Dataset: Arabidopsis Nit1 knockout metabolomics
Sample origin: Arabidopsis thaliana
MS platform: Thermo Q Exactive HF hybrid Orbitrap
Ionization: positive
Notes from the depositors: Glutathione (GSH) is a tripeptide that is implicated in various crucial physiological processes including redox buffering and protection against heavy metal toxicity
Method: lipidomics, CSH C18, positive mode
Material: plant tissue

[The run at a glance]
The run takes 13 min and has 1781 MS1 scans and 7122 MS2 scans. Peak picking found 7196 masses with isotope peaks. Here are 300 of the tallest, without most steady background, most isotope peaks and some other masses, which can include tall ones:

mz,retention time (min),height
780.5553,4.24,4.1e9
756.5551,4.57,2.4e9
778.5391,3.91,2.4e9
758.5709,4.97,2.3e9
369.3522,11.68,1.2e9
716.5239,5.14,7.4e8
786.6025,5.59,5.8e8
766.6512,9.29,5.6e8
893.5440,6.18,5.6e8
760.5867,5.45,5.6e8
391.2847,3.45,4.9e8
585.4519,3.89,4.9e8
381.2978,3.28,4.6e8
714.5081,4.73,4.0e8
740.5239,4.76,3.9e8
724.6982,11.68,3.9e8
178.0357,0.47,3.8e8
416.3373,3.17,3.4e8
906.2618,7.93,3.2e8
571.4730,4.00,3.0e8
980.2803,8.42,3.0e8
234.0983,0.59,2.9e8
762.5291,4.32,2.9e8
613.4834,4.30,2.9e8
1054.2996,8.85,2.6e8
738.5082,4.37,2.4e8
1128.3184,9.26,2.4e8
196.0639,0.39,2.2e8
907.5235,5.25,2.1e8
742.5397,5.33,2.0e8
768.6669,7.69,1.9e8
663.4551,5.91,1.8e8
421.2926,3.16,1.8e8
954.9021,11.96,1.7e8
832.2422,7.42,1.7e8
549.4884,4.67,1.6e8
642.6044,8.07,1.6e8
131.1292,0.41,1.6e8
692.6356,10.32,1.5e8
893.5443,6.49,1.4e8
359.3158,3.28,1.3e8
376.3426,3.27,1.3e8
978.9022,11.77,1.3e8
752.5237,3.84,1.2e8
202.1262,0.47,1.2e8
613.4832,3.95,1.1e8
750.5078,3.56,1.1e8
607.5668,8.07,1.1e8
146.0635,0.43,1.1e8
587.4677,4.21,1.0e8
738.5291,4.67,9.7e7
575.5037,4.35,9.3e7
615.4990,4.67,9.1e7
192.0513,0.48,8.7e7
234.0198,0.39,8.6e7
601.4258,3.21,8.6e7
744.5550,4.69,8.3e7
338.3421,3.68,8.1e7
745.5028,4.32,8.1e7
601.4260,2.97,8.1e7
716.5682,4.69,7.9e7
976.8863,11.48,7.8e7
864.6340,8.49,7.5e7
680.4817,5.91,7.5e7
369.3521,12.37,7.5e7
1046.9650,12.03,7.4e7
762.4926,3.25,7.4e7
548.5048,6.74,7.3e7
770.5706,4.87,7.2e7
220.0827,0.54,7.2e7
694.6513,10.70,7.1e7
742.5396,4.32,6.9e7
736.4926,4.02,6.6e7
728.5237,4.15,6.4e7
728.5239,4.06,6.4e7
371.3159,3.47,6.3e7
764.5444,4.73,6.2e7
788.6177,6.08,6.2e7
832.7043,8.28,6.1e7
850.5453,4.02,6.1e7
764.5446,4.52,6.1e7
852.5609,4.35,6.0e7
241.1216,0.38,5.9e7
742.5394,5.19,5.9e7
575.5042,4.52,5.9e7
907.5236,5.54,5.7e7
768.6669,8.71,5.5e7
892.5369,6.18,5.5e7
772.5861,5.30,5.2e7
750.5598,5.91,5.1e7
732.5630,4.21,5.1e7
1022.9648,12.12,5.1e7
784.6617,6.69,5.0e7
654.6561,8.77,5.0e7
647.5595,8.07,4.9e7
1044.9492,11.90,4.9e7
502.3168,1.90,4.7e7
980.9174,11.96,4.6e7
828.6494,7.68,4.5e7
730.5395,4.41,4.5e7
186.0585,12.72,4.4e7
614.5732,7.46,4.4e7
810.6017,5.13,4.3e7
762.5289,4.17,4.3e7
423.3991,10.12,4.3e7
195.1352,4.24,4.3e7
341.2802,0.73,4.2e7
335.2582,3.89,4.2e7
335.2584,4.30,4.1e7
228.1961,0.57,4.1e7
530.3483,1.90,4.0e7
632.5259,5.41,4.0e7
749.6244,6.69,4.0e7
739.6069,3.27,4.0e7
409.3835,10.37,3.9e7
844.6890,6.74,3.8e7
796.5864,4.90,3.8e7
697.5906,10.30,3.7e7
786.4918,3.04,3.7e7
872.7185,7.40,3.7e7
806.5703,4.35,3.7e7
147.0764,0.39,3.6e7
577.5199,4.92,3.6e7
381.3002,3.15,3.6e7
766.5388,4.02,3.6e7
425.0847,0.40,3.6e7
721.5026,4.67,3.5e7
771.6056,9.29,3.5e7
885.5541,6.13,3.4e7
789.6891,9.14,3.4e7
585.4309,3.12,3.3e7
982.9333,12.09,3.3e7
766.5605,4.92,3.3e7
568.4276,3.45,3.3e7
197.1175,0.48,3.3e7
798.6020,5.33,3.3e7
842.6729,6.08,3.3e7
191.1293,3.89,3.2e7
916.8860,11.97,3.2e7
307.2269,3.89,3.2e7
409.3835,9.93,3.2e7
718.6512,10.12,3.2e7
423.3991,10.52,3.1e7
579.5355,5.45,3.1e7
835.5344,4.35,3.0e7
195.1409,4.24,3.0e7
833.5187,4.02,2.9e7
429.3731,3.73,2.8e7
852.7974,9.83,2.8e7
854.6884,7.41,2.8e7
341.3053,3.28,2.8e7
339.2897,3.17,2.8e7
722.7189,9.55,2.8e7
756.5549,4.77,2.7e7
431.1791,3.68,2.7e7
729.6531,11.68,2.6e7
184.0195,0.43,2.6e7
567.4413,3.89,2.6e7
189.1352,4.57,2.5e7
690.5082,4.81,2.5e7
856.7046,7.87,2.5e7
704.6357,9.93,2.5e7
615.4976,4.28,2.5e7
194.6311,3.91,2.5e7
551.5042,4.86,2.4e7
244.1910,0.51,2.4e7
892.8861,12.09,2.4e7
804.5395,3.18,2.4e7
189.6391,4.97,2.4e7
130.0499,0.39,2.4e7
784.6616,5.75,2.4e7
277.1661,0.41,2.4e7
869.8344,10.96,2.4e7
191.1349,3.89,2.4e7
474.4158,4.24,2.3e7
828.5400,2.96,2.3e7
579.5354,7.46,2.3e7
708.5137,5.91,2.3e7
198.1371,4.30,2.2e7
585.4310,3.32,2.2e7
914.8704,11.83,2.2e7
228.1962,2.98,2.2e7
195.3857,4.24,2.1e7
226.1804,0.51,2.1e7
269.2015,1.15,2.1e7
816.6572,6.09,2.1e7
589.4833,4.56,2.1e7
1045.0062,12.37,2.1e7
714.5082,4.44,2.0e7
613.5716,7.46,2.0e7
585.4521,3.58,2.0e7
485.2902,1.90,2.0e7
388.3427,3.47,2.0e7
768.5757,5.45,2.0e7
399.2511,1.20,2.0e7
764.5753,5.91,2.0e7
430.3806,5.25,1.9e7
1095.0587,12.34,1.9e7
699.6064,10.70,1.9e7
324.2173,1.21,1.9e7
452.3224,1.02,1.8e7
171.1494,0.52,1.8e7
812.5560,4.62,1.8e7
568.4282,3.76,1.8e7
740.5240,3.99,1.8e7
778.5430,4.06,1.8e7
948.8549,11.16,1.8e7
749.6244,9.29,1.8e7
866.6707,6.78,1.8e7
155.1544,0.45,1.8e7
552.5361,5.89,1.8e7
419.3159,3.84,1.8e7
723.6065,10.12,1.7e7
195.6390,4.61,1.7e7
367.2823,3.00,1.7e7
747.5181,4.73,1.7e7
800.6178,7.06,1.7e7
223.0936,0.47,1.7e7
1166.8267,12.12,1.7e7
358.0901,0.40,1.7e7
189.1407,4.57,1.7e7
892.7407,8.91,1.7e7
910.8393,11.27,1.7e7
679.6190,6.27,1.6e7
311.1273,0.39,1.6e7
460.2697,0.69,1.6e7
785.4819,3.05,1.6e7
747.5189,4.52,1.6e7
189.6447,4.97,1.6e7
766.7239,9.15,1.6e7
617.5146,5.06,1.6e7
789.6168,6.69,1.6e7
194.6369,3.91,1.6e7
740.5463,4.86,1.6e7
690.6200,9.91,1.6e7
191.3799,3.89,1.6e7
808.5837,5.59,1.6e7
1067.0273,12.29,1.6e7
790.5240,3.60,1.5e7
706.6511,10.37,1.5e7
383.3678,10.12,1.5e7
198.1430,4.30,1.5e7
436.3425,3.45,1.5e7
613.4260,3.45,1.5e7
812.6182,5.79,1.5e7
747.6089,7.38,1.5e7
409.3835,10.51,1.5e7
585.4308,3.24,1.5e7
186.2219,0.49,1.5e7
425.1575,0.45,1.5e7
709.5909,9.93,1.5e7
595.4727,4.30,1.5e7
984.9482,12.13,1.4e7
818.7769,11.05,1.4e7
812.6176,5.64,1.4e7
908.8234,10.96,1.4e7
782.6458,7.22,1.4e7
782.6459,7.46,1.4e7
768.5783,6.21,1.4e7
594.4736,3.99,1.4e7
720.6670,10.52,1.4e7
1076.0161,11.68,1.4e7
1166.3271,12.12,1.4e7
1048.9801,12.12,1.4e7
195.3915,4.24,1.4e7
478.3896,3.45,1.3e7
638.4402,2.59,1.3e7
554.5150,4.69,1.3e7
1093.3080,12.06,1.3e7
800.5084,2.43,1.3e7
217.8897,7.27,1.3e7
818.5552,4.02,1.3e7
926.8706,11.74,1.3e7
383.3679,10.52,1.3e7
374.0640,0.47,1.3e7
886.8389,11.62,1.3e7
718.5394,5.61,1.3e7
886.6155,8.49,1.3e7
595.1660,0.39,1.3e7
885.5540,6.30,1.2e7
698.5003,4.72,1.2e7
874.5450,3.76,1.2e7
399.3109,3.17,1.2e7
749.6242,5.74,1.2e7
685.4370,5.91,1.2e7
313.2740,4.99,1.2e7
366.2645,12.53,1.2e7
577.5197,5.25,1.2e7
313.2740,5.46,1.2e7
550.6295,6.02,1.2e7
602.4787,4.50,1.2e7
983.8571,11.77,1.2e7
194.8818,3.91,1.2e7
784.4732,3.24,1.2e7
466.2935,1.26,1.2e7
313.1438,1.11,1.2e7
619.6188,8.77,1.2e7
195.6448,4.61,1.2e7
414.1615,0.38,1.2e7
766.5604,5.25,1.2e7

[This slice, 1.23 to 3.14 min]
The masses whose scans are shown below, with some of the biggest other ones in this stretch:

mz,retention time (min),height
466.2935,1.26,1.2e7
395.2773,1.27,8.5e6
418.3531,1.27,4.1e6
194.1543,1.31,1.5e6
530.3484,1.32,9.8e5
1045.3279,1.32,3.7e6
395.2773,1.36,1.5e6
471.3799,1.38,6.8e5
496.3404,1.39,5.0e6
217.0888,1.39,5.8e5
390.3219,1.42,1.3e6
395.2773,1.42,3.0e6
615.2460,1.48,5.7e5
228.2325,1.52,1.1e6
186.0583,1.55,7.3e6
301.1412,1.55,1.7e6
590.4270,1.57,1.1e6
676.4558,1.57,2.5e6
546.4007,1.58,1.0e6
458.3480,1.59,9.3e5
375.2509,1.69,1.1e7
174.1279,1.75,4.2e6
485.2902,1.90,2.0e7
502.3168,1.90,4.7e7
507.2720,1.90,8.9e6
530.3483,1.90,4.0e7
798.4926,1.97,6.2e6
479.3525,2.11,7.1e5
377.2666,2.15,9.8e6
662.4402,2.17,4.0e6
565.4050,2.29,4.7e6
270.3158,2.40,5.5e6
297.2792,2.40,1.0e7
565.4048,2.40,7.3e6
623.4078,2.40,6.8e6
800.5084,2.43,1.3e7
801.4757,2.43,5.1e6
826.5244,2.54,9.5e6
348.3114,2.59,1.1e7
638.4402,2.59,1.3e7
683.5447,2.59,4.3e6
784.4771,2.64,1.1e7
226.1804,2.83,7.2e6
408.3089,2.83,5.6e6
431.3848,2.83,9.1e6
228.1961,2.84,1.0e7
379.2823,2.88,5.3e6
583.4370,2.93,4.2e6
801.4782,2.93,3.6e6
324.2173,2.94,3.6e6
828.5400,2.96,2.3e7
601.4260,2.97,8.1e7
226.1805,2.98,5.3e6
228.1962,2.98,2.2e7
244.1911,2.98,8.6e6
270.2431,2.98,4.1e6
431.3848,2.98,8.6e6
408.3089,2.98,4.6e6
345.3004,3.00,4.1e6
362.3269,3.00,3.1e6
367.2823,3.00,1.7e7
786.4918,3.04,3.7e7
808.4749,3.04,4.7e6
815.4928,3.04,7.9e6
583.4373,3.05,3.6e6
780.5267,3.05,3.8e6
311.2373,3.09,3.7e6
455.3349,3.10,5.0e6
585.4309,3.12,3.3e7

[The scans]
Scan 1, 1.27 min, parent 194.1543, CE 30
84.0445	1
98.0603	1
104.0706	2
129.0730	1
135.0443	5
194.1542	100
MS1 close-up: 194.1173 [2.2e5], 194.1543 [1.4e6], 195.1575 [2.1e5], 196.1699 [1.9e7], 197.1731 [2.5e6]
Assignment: Best ion formula, uncertain: C12H20NO+. The call may need more than this one scan.

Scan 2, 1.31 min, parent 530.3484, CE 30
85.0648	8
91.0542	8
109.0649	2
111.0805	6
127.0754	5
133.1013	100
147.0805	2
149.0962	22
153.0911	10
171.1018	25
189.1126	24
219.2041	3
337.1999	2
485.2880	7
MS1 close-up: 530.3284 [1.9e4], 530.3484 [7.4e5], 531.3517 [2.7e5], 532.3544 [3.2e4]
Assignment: C31H48NO6+; most likely C31H44O6 as [M+NH4]+. No structure assigned. Likely class: Benzene and substituted derivatives.
Peak assignments:
  m/z 189.1126 C9H17O4+
  m/z 171.1018 C9H15O3+
  m/z 153.0911 C9H13O2+
  m/z 149.0962 C10H13O+
  m/z 133.1013 C10H13+
  m/z 127.0754 C7H11O2+
  m/z 111.0805 C7H11O+
  m/z 91.0542 C7H7+
  m/z 85.0648 C5H9O+

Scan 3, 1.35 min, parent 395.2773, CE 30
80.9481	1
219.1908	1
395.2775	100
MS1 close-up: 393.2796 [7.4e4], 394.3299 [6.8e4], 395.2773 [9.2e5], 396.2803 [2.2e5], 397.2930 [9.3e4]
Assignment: Ion formula C21H40NaO5+; adduct and structure open. Another ion of the same compound would help confirm this.

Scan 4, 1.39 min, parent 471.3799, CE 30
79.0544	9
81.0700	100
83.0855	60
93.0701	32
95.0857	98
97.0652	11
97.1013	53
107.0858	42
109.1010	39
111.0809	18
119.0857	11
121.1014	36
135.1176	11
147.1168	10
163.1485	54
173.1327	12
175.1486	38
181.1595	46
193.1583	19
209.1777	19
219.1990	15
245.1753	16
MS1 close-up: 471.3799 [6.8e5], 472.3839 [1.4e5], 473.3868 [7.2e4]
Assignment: Tentative formulas, best first: C26H51N2O5+, score 0.85. Under C26H51N2O5+: fragment formulas: 245.1753 C13H25O4+, 193.1583 C13H21O+, 181.1595 C12H21O+, 175.1486 C13H19+, 173.1327 C13H17+, 163.1485 C12H19+, 147.1168 C11H15+, 135.1176 C10H15+, 119.0857 C9H11+, 111.0809 C7H11O+, 109.1010 C8H13+, 107.0858 C8H11+, 97.1013 C7H13+, 97.0652 C6H9O+, 95.0857 C7H11+, 93.0701 C7H9+, 83.0855 C6H11+, 81.0700 C6H9+, 79.0544 C6H7+. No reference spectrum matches.

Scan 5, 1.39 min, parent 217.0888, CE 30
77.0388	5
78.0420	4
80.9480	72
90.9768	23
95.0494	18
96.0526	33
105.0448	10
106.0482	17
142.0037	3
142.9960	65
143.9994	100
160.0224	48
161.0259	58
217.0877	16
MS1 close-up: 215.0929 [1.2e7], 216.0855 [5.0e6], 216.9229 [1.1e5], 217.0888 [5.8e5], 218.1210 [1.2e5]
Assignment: Losses from the precursor: C4H8 to 161.0259. Fragments with one fitting formula: 95.0494 C6H7O+. No confident formula. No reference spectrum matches.

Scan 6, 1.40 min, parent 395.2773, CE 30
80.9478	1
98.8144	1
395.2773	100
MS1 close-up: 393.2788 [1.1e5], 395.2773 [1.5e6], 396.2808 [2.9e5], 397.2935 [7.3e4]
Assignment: Ion formula C21H40NaO5+; adduct and structure open. Another ion of the same compound would help confirm this.

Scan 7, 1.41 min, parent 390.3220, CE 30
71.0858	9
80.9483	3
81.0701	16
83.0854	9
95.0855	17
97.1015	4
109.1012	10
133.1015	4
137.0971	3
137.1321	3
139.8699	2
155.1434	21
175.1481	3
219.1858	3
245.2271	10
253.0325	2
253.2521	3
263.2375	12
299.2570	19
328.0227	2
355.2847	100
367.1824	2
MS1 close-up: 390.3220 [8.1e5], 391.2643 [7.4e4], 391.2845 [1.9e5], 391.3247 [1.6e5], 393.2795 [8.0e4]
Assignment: Likely the lipid MG 18:1;O (C21H40O5, [M+NH4]+).
Peak assignments:
  m/z 355.2847 C21H39O4+ (loss of H2O + NH3)
  m/z 263.2375 C18H31O+
  m/z 245.2271 C18H29+
  m/z 155.1434 C10H19O+
  m/z 109.1012 C8H13+
  m/z 97.1015 C7H13+
  m/z 95.0855 C7H11+
  m/z 83.0854 C6H11+
  m/z 81.0701 C6H9+
  m/z 71.0858 C5H11+

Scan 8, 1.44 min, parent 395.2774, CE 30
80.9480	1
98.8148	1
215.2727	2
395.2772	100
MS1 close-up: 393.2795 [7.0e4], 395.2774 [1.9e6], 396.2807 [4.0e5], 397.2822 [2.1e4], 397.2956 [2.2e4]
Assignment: Appears at about the same time as scan 7, and together they fit one molecule, C21H40O5, as [M+NH4]+ there and [M+Na]+ here. The ion is then C21H40NaO5+.

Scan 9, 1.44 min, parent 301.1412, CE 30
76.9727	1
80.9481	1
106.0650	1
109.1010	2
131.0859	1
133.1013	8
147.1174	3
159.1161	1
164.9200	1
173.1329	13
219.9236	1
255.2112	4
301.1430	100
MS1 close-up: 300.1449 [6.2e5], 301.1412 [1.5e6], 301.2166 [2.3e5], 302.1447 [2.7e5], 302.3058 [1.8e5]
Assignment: [M+Na]+ of C16H22O4; a weak lead is Dibutyl phthalate, CCCCOC(=O)c1ccccc1C(=O)OCCCC or something close to it. Likely class: Benzene and substituted derivatives. Another ion of the same compound would help confirm this.
Peak assignments:
  m/z 301.1430 C16H22NaO4+ (precursor)
  m/z 173.1329 C13H17+
  m/z 159.1161 C12H15+
  m/z 147.1174 C11H15+
  m/z 133.1013 C10H13+
  m/z 131.0859 C10H11+
  m/z 109.1010 C8H13+

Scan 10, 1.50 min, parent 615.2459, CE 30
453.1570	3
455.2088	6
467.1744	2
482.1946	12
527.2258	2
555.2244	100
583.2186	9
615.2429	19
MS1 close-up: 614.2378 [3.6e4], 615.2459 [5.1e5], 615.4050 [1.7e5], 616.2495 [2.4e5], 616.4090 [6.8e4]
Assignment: C33H35N4O8+; most likely C33H34N4O8 as [M+H]+. No structure assigned. Likely class: Tetrapyrroles and derivatives.
Peak assignments:
  m/z 615.2429 C33H35N4O8+ (precursor)
  m/z 583.2186 C32H31N4O7+ (loss of CH4O)
  m/z 555.2244 C31H31N4O6+ (loss of C2H4O2)
  m/z 455.2088 C27H27N4O3+

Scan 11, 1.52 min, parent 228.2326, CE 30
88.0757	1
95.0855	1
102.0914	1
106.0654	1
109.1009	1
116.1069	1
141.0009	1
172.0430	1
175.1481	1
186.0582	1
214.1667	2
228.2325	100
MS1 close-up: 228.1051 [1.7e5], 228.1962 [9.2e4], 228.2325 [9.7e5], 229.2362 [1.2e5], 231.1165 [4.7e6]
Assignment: C14H30NO+; most likely C14H29NO as [M+H]+. No structure assigned.

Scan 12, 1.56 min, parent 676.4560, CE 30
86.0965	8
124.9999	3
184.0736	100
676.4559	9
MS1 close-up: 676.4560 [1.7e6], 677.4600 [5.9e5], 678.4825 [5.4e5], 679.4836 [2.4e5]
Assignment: Best ion formula, uncertain: C35H67NO9P+.
Peak assignments:
  m/z 676.4559 C35H67NO9P+ (precursor)
  m/z 184.0736 C5H15NO4P+
  m/z 86.0965 C5H12N+

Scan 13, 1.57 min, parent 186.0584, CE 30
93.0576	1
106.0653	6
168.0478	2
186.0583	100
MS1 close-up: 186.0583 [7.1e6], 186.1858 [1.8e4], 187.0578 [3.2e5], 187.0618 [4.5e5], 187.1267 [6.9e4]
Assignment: Best ion formula, uncertain: C8H12NO2S+. The call may need more than this one scan.
Peak assignments:
  m/z 186.0583 C8H12NO2S+ (precursor)
  m/z 168.0478 C8H10NOS+ (loss of H2O)
  m/z 106.0653 C7H8N+ (loss of CH4O2S)
  m/z 93.0576 C6H7N+•

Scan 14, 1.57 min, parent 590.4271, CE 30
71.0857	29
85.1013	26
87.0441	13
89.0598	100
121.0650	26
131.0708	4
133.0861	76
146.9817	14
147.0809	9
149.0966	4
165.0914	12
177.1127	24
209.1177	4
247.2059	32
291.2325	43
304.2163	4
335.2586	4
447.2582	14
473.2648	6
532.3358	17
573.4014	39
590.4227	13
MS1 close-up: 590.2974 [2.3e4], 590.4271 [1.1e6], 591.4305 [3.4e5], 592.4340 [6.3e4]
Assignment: [M+NH4]+ of C31H56O9; a weak lead is CCCCCCCCCc1ccc(OCCOCCOCCOCCOCCOCCOCCOCCO)cc1 or something close to it. Likely class: Phenol ethers.
Ranked candidates for C31H56O9 [M+NH4]+:
  CCCCCCCCCc1ccc(OCCOCCOCCOCCOCCOCCOCCOCCO)cc1 (0.30)
  CCCCCCC(C)(C)c1ccc(OCCOCCOCCOCCOCCOCCOCCOCCO)cc1 (0.20)
  none of these (0.50)
Peak assignments:
  m/z 590.4227 C31H60NO9+ (precursor)
  m/z 573.4014 C31H57O9+ (loss of NH3)
  m/z 447.2582 C22H39O9+
  m/z 291.2325 C19H31O2+
  m/z 247.2059 C17H27O+
  m/z 209.1177 C12H17O3+
  m/z 165.0914 C10H13O2+
  m/z 147.0809 C10H11O+
  m/z 131.0708 C6H11O3+
  m/z 121.0650 C8H9O+
  m/z 87.0441 C4H7O2+
  m/z 85.1013 C6H13+
  m/z 71.0857 C5H11+

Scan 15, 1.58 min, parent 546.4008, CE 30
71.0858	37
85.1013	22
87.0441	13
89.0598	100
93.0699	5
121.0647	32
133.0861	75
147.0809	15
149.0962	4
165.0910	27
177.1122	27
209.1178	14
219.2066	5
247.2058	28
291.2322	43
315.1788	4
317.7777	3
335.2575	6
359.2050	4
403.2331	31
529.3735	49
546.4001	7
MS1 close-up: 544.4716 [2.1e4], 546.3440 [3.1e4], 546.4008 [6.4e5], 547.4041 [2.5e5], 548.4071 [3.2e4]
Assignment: [M+NH4]+ of C29H52O8; a weak lead is CCCCCCCCCc1ccc(OCCOCCOCCOCCOCCOCCOCCO)cc1 or something close to it. Likely class: Benzene and substituted derivatives.
Ranked candidates for C29H52O8 [M+NH4]+:
  CCCCCCCCCc1ccc(OCCOCCOCCOCCOCCOCCOCCO)cc1 (0.22)
  CCCCCCC(C)(C)c1ccc(OCCOCCOCCOCCOCCOCCOCCO)cc1 (0.18)
  none of these (0.60)
Peak assignments:
  m/z 546.4001 C29H56NO8+ (precursor)
  m/z 529.3735 C29H53O8+ (loss of NH3)
  m/z 403.2331 C20H35O8+
  m/z 291.2322 C19H31O2+
  m/z 247.2058 C17H27O+
  m/z 209.1178 C12H17O3+
  m/z 165.0910 C10H13O2+
  m/z 149.0962 C10H13O+
  m/z 147.0809 C10H11O+
  m/z 121.0647 C8H9O+
  m/z 93.0699 C7H9+
  m/z 87.0441 C4H7O2+
  m/z 85.1013 C6H13+
  m/z 71.0858 C5H11+

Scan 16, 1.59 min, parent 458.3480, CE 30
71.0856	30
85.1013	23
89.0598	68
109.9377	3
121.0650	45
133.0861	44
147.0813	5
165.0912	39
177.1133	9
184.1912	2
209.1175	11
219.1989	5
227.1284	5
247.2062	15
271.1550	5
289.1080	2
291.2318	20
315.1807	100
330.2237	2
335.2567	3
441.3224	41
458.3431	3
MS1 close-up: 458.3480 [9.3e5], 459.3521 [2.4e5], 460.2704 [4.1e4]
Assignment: C25H48NO6+; most likely C25H44O6 as [M+NH4]+. No structure assigned. Likely class: Benzene and substituted derivatives.
Ranked candidates for C25H44O6 [M+NH4]+:
  CCCCCCC(C)(C)c1ccc(OCCOCCOCCOCCOCCO)cc1 (0.28)
  CCCCCCCCCc1ccc(OCCOCCOCCOCCOCCO)cc1 (0.14)
  none of these (0.58)
Peak assignments:
  m/z 458.3431 C25H48NO6+ (precursor)
  m/z 441.3224 C25H45O6+ (loss of NH3)
  m/z 315.1807 C16H27O6+
  m/z 271.1550 C14H23O5+
  m/z 247.2062 C17H27O+
  m/z 227.1284 C12H19O4+
  m/z 209.1175 C12H17O3+
  m/z 165.0912 C10H13O2+
  m/z 147.0813 C10H11O+
  m/z 121.0650 C8H9O+
  m/z 85.1013 C6H13+
  m/z 71.0856 C5H11+

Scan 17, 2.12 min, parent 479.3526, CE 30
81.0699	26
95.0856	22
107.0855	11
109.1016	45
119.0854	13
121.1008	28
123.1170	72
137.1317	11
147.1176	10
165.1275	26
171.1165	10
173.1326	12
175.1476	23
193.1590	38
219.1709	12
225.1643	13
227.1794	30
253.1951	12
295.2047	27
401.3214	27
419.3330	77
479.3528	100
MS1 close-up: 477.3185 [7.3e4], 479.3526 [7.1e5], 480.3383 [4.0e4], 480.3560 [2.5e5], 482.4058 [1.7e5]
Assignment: Ion formula C32H47O3+; adduct and structure open.
Peak assignments:
  m/z 479.3528 C32H47O3+ (precursor)
  m/z 401.3214 C30H41+ (loss of C2H6O3)
  m/z 253.1951 C19H25+
  m/z 227.1794 C17H23+
  m/z 225.1643 C17H21+
  m/z 193.1590 C13H21O+
  m/z 175.1476 C13H19+
  m/z 173.1326 C13H17+
  m/z 171.1165 C13H15+
  m/z 165.1275 C11H17O+
  m/z 147.1176 C11H15+
  m/z 123.1170 C9H15+
  m/z 119.0854 C9H11+
  m/z 109.1016 C8H13+
  m/z 107.0855 C8H11+
  m/z 95.0856 C7H11+
  m/z 81.0699 C6H9+

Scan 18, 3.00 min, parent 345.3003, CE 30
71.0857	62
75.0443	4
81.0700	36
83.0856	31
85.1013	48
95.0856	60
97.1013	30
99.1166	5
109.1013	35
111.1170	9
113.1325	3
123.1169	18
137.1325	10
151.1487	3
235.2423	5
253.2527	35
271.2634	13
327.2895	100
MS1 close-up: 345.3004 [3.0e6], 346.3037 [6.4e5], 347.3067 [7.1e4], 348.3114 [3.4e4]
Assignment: Likely the lipid MG 17:0 (C20H40O4, [M+H]+).
Peak assignments:
  m/z 327.2895 C20H39O3+ (loss of H2O)
  m/z 271.2634 C17H35O2+ (loss of C3H6O2)
  m/z 253.2527 C17H33O+ (loss of C3H8O3)
  m/z 235.2423 C17H31+
  m/z 137.1325 C10H17+
  m/z 123.1169 C9H15+
  m/z 111.1170 C8H15+
  m/z 109.1013 C8H13+
  m/z 99.1166 C7H15+
  m/z 97.1013 C7H13+
  m/z 95.0856 C7H11+
  m/z 85.1013 C6H13+
  m/z 83.0856 C6H11+
  m/z 81.0700 C6H9+
  m/z 71.0857 C5H11+

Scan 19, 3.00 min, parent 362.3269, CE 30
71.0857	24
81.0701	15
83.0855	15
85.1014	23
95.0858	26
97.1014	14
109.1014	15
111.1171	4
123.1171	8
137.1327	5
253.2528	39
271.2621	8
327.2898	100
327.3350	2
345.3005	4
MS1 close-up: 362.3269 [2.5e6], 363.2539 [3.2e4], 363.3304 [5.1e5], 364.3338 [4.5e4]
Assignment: Appears at about the same time as scan 18, and the two masses fit one molecule, C20H40O4, as [M+H]+ there and [M+NH4]+ here. Likely the lipid MG 17:0 (C20H40O4, [M+NH4]+).
Peak assignments:
  m/z 345.3005 C20H41O4+ (loss of NH3)
  m/z 327.2898 C20H39O3+ (loss of H2O + NH3)
  m/z 253.2528 C17H33O+
  m/z 137.1327 C10H17+
  m/z 123.1171 C9H15+
  m/z 111.1171 C8H15+
  m/z 109.1014 C8H13+
  m/z 97.1014 C7H13+
  m/z 95.0858 C7H11+
  m/z 85.1014 C6H13+
  m/z 83.0855 C6H11+
  m/z 81.0701 C6H9+
  m/z 71.0857 C5H11+

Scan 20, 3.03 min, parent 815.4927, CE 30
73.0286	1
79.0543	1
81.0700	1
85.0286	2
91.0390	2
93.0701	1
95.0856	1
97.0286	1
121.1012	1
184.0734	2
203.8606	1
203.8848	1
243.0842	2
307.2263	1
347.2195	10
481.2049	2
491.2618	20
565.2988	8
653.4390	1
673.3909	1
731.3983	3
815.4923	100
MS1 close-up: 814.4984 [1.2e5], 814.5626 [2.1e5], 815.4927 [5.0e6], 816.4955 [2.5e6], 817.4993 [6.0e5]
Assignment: Best ion formula, uncertain: C44H72NaO12+.
Peak assignments:
  m/z 815.4923 C44H72NaO12+ (precursor)
  m/z 731.3983 C38H60NaO12+ (loss of C6H12)
  m/z 653.4390 C38H62NaO7+
  m/z 565.2988 C28H46NaO10+
  m/z 491.2618 C25H40NaO8+
  m/z 481.2049 C22H34NaO10+
  m/z 347.2195 C19H32NaO4+
  m/z 307.2263 C19H31O3+
  m/z 243.0842 C9H16NaO6+
  m/z 97.0286 C5H5O2+
  m/z 95.0856 C7H11+
  m/z 93.0701 C7H9+
  m/z 91.0390 C3H7O3+
  m/z 85.0286 C4H5O2+
  m/z 81.0700 C6H9+
  m/z 79.0543 C6H7+
  m/z 73.0286 C3H5O2+

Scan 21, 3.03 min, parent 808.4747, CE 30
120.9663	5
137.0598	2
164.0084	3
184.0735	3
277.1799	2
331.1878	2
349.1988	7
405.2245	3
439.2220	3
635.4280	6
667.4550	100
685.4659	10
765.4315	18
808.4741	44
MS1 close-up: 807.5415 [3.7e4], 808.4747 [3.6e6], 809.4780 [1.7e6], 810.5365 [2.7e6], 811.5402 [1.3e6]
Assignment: Likely the lipid PE 36:5;O3 (C41H72NO11P, [M+Na]+).
Peak assignments:
  m/z 808.4741 C41H72NNaO11P+ (precursor)
  m/z 765.4315 C39H67NaO11P+ (loss of C2H5N)
  m/z 667.4550 C39H64NaO7+
  m/z 349.1988 C18H30NaO5+

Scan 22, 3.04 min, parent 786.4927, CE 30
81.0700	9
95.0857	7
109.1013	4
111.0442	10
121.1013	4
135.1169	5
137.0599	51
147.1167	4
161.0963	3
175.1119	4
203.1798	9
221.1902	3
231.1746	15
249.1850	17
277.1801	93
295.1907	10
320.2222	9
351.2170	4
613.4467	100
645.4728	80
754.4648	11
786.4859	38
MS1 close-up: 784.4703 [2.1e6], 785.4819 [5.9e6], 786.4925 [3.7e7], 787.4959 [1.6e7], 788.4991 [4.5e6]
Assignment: Elutes with scan 21, and the two masses fit one molecule, C41H72NO11P, as [M+Na]+ there and [M+H]+ here. Likely the lipid PE 36:5;O3 (C41H72NO11P, [M+H]+). Another ion of the same compound would help confirm this.
Peak assignments:
  m/z 786.4859 C41H73NO11P+ (precursor)
  m/z 754.4648 C40H69NO10P+ (loss of CH4O)
  m/z 645.4728 C39H65O7+
  m/z 613.4467 C38H61O6+
  m/z 320.2222 C19H30NO3+
  m/z 295.1907 C17H27O4+
  m/z 277.1801 C17H25O3+
  m/z 249.1850 C16H25O2+
  m/z 231.1746 C16H23O+
  m/z 203.1798 C15H23+
  m/z 147.1167 C11H15+
  m/z 137.0599 C8H9O2+
  m/z 135.1169 C10H15+
  m/z 111.0442 C6H7O2+
  m/z 95.0857 C7H11+
  m/z 81.0700 C6H9+

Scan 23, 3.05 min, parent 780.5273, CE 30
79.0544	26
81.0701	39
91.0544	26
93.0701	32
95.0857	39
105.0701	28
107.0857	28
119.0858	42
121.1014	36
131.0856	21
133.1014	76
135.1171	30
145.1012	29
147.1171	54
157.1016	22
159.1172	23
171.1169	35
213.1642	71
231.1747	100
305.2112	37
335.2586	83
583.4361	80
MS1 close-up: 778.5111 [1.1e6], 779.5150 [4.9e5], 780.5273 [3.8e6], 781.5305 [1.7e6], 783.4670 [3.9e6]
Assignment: Best ion formula, uncertain: C43H74NO11+.
Peak assignments:
  m/z 583.4361 C37H59O5+
  m/z 335.2586 C21H35O3+
  m/z 305.2112 C19H29O3+
  m/z 231.1747 C16H23O+
  m/z 213.1642 C16H21+
  m/z 171.1169 C13H15+
  m/z 159.1172 C12H15+
  m/z 157.1016 C12H13+
  m/z 147.1171 C11H15+
  m/z 145.1012 C11H13+
  m/z 135.1171 C10H15+
  m/z 133.1014 C10H13+
  m/z 131.0856 C10H11+
  m/z 119.0858 C9H11+
  m/z 107.0857 C8H11+
  m/z 105.0701 C8H9+
  m/z 95.0857 C7H11+
  m/z 93.0701 C7H9+
  m/z 91.0544 C7H7+
  m/z 81.0701 C6H9+
  m/z 79.0544 C6H7+

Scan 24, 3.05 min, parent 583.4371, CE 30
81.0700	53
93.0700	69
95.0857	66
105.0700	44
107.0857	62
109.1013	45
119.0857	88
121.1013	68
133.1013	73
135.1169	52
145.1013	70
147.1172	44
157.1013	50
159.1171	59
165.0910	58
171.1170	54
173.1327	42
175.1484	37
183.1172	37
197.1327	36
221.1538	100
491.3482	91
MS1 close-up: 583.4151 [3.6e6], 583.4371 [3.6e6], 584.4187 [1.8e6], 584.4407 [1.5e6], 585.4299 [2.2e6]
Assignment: Comes out with scan 23, whose fragments include this mass, so it may be a piece formed before the scan. Without that clue: Fragments with one fitting formula: 173.1327 C13H17+, 171.1170 C13H15+, 159.1171 C12H15+, 157.1013 C12H13+, 147.1172 C11H15+, 145.1013 C11H13+, 135.1169 C10H15+, 133.1013 C10H13+, 119.0857 C9H11+, 109.1013 C8H13+, 107.0857 C8H11+, 105.0700 C8H9+, 95.0857 C7H11+, 93.0700 C7H9+, 81.0700 C6H9+. No confident formula. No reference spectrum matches.

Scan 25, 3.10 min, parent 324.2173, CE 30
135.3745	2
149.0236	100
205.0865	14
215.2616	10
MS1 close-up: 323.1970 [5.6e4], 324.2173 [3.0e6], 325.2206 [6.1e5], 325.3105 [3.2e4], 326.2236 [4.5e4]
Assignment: C18H30NO4+; most likely C18H26O4 as [M+NH4]+. No structure assigned. Likely class: Benzene and substituted derivatives.
Ranked candidates for C18H26O4 [M+NH4]+:
  1-O-butyl 2-O-hexyl benzene-1,2-dicarboxylate, CCCCCCOC(=O)c1ccccc1C(=O)OCCCC (0.10)
  none of these (0.90)
Peak assignments:
  m/z 149.0236 C8H5O3+

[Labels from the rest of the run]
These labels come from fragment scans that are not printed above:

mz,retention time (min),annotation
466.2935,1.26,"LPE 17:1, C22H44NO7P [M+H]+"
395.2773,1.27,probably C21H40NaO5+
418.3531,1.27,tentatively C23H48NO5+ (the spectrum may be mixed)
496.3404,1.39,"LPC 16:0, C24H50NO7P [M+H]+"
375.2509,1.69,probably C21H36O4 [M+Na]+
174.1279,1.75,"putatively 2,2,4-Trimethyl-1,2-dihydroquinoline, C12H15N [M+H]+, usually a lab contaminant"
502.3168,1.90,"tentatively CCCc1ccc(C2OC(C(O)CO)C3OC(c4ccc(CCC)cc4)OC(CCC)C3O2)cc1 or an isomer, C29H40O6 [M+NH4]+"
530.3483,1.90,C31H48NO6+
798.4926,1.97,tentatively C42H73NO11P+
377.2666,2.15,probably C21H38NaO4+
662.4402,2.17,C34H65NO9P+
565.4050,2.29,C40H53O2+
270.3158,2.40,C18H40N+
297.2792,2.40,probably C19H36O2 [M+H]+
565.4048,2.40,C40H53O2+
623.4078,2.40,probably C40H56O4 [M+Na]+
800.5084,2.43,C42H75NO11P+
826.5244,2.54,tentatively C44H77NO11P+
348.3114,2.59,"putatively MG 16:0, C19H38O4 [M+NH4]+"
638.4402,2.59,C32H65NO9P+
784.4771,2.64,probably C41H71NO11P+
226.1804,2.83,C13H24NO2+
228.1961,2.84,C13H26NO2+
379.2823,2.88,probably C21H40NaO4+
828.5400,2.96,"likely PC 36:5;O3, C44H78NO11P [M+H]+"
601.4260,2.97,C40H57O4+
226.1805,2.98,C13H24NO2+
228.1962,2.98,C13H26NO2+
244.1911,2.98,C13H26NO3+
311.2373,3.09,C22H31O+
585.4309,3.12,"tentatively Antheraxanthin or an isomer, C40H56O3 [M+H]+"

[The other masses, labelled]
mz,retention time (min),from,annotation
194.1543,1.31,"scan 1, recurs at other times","tentatively C12H20NO+ (perhaps background, or a peak's tail)"
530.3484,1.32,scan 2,probably C31H44O6 [M+NH4]+
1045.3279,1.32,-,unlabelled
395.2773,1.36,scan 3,probably C21H40NaO5+
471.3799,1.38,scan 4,unlabelled
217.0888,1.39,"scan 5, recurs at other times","unlabelled (perhaps background, or a peak's tail)"
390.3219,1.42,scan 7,"likely MG 18:1;O, C21H40O5 [M+NH4]+"
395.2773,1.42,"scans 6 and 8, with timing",probably [M+Na]+ of the molecule that gives 390.3219 (likely MG 18:1;O)
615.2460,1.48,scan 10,probably C33H34N4O8 [M+H]+
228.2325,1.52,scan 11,probably C14H29NO [M+H]+
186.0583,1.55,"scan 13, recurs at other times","tentatively C8H12NO2S+ (perhaps background, or a peak's tail)"
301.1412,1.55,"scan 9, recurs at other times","tentatively Dibutyl phthalate or an isomer, C16H22O4 [M+Na]+, usually a lab contaminant (perhaps background, or a peak's tail)"
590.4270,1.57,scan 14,"tentatively CCCCCCCCCc1ccc(OCCOCCOCCOCCOCCOCCOCCOCCO)cc1 or an isomer, C31H56O9 [M+NH4]+, usually a lab contaminant"
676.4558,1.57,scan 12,tentatively C35H67NO9P+
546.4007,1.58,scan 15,"tentatively CCCCCCCCCc1ccc(OCCOCCOCCOCCOCCOCCOCCO)cc1 or an isomer, C29H52O8 [M+NH4]+, usually a lab contaminant"
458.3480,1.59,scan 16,probably C25H44O6 [M+NH4]+
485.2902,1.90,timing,probably [M+H]+ of the molecule that gives 502.3168 (C29H40O6)
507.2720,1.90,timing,probably [M+Na]+ of the molecule that gives 502.3168 (C29H40O6)
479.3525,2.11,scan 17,C32H47O3+
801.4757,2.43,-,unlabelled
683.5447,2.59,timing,probably [2M+Na]+ of the molecule that gives 348.3114 (putatively MG 16:0)
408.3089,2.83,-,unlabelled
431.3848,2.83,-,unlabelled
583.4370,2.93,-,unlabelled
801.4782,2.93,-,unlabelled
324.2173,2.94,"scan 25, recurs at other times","probably C18H26O4 [M+NH4]+ (perhaps background, or a peak's tail)"
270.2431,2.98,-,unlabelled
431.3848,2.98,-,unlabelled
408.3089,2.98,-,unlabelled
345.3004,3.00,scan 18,"likely MG 17:0, C20H40O4 [M+H]+"
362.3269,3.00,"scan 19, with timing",probably [M+NH4]+ of the molecule that gives 345.3004 (likely MG 17:0)
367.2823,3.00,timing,probably [M+Na]+ of the molecule that gives 345.3004 (likely MG 17:0)
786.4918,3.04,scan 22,"likely PE 36:5;O3, C41H72NO11P [M+H]+"
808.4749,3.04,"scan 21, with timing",probably [M+Na]+ of the molecule that gives 786.4918 (likely PE 36:5;O3)
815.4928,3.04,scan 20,tentatively C44H72NaO12+
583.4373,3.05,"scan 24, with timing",probably an in-source fragment of the molecule that gives 780.5267 (tentatively C43H74NO11+)
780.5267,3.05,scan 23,tentatively C43H74NO11+
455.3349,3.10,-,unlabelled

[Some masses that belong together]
- At 1.42 min, 2 masses probably come from one molecule, likely MG 18:1;O (C21H40O5): 390.3219 [M+NH4]+ and 395.2773 [M+Na]+.
- At 1.90 min, 3 masses probably come from one molecule, tentatively CCCc1ccc(C2OC(C(O)CO)C3OC(c4ccc(CCC)cc4)OC(CCC)C3O2)cc1 or an isomer (C29H40O6): 502.3168 [M+NH4]+, 485.2902 [M+H]+ and 507.2720 [M+Na]+.
- At 2.59 min, 2 masses probably come from one molecule, putatively MG 16:0 (C19H38O4): 348.3114 [M+NH4]+ and 683.5447 [2M+Na]+.
- At 3.00 min, 3 masses probably come from one molecule, likely MG 17:0 (C20H40O4): 345.3004 [M+H]+, 367.2823 [M+Na]+ and 362.3269 [M+NH4]+.
- At 3.04 min, 2 masses probably come from one molecule, likely PE 36:5;O3 (C41H72NO11P): 786.4918 [M+H]+ and 808.4749 [M+Na]+.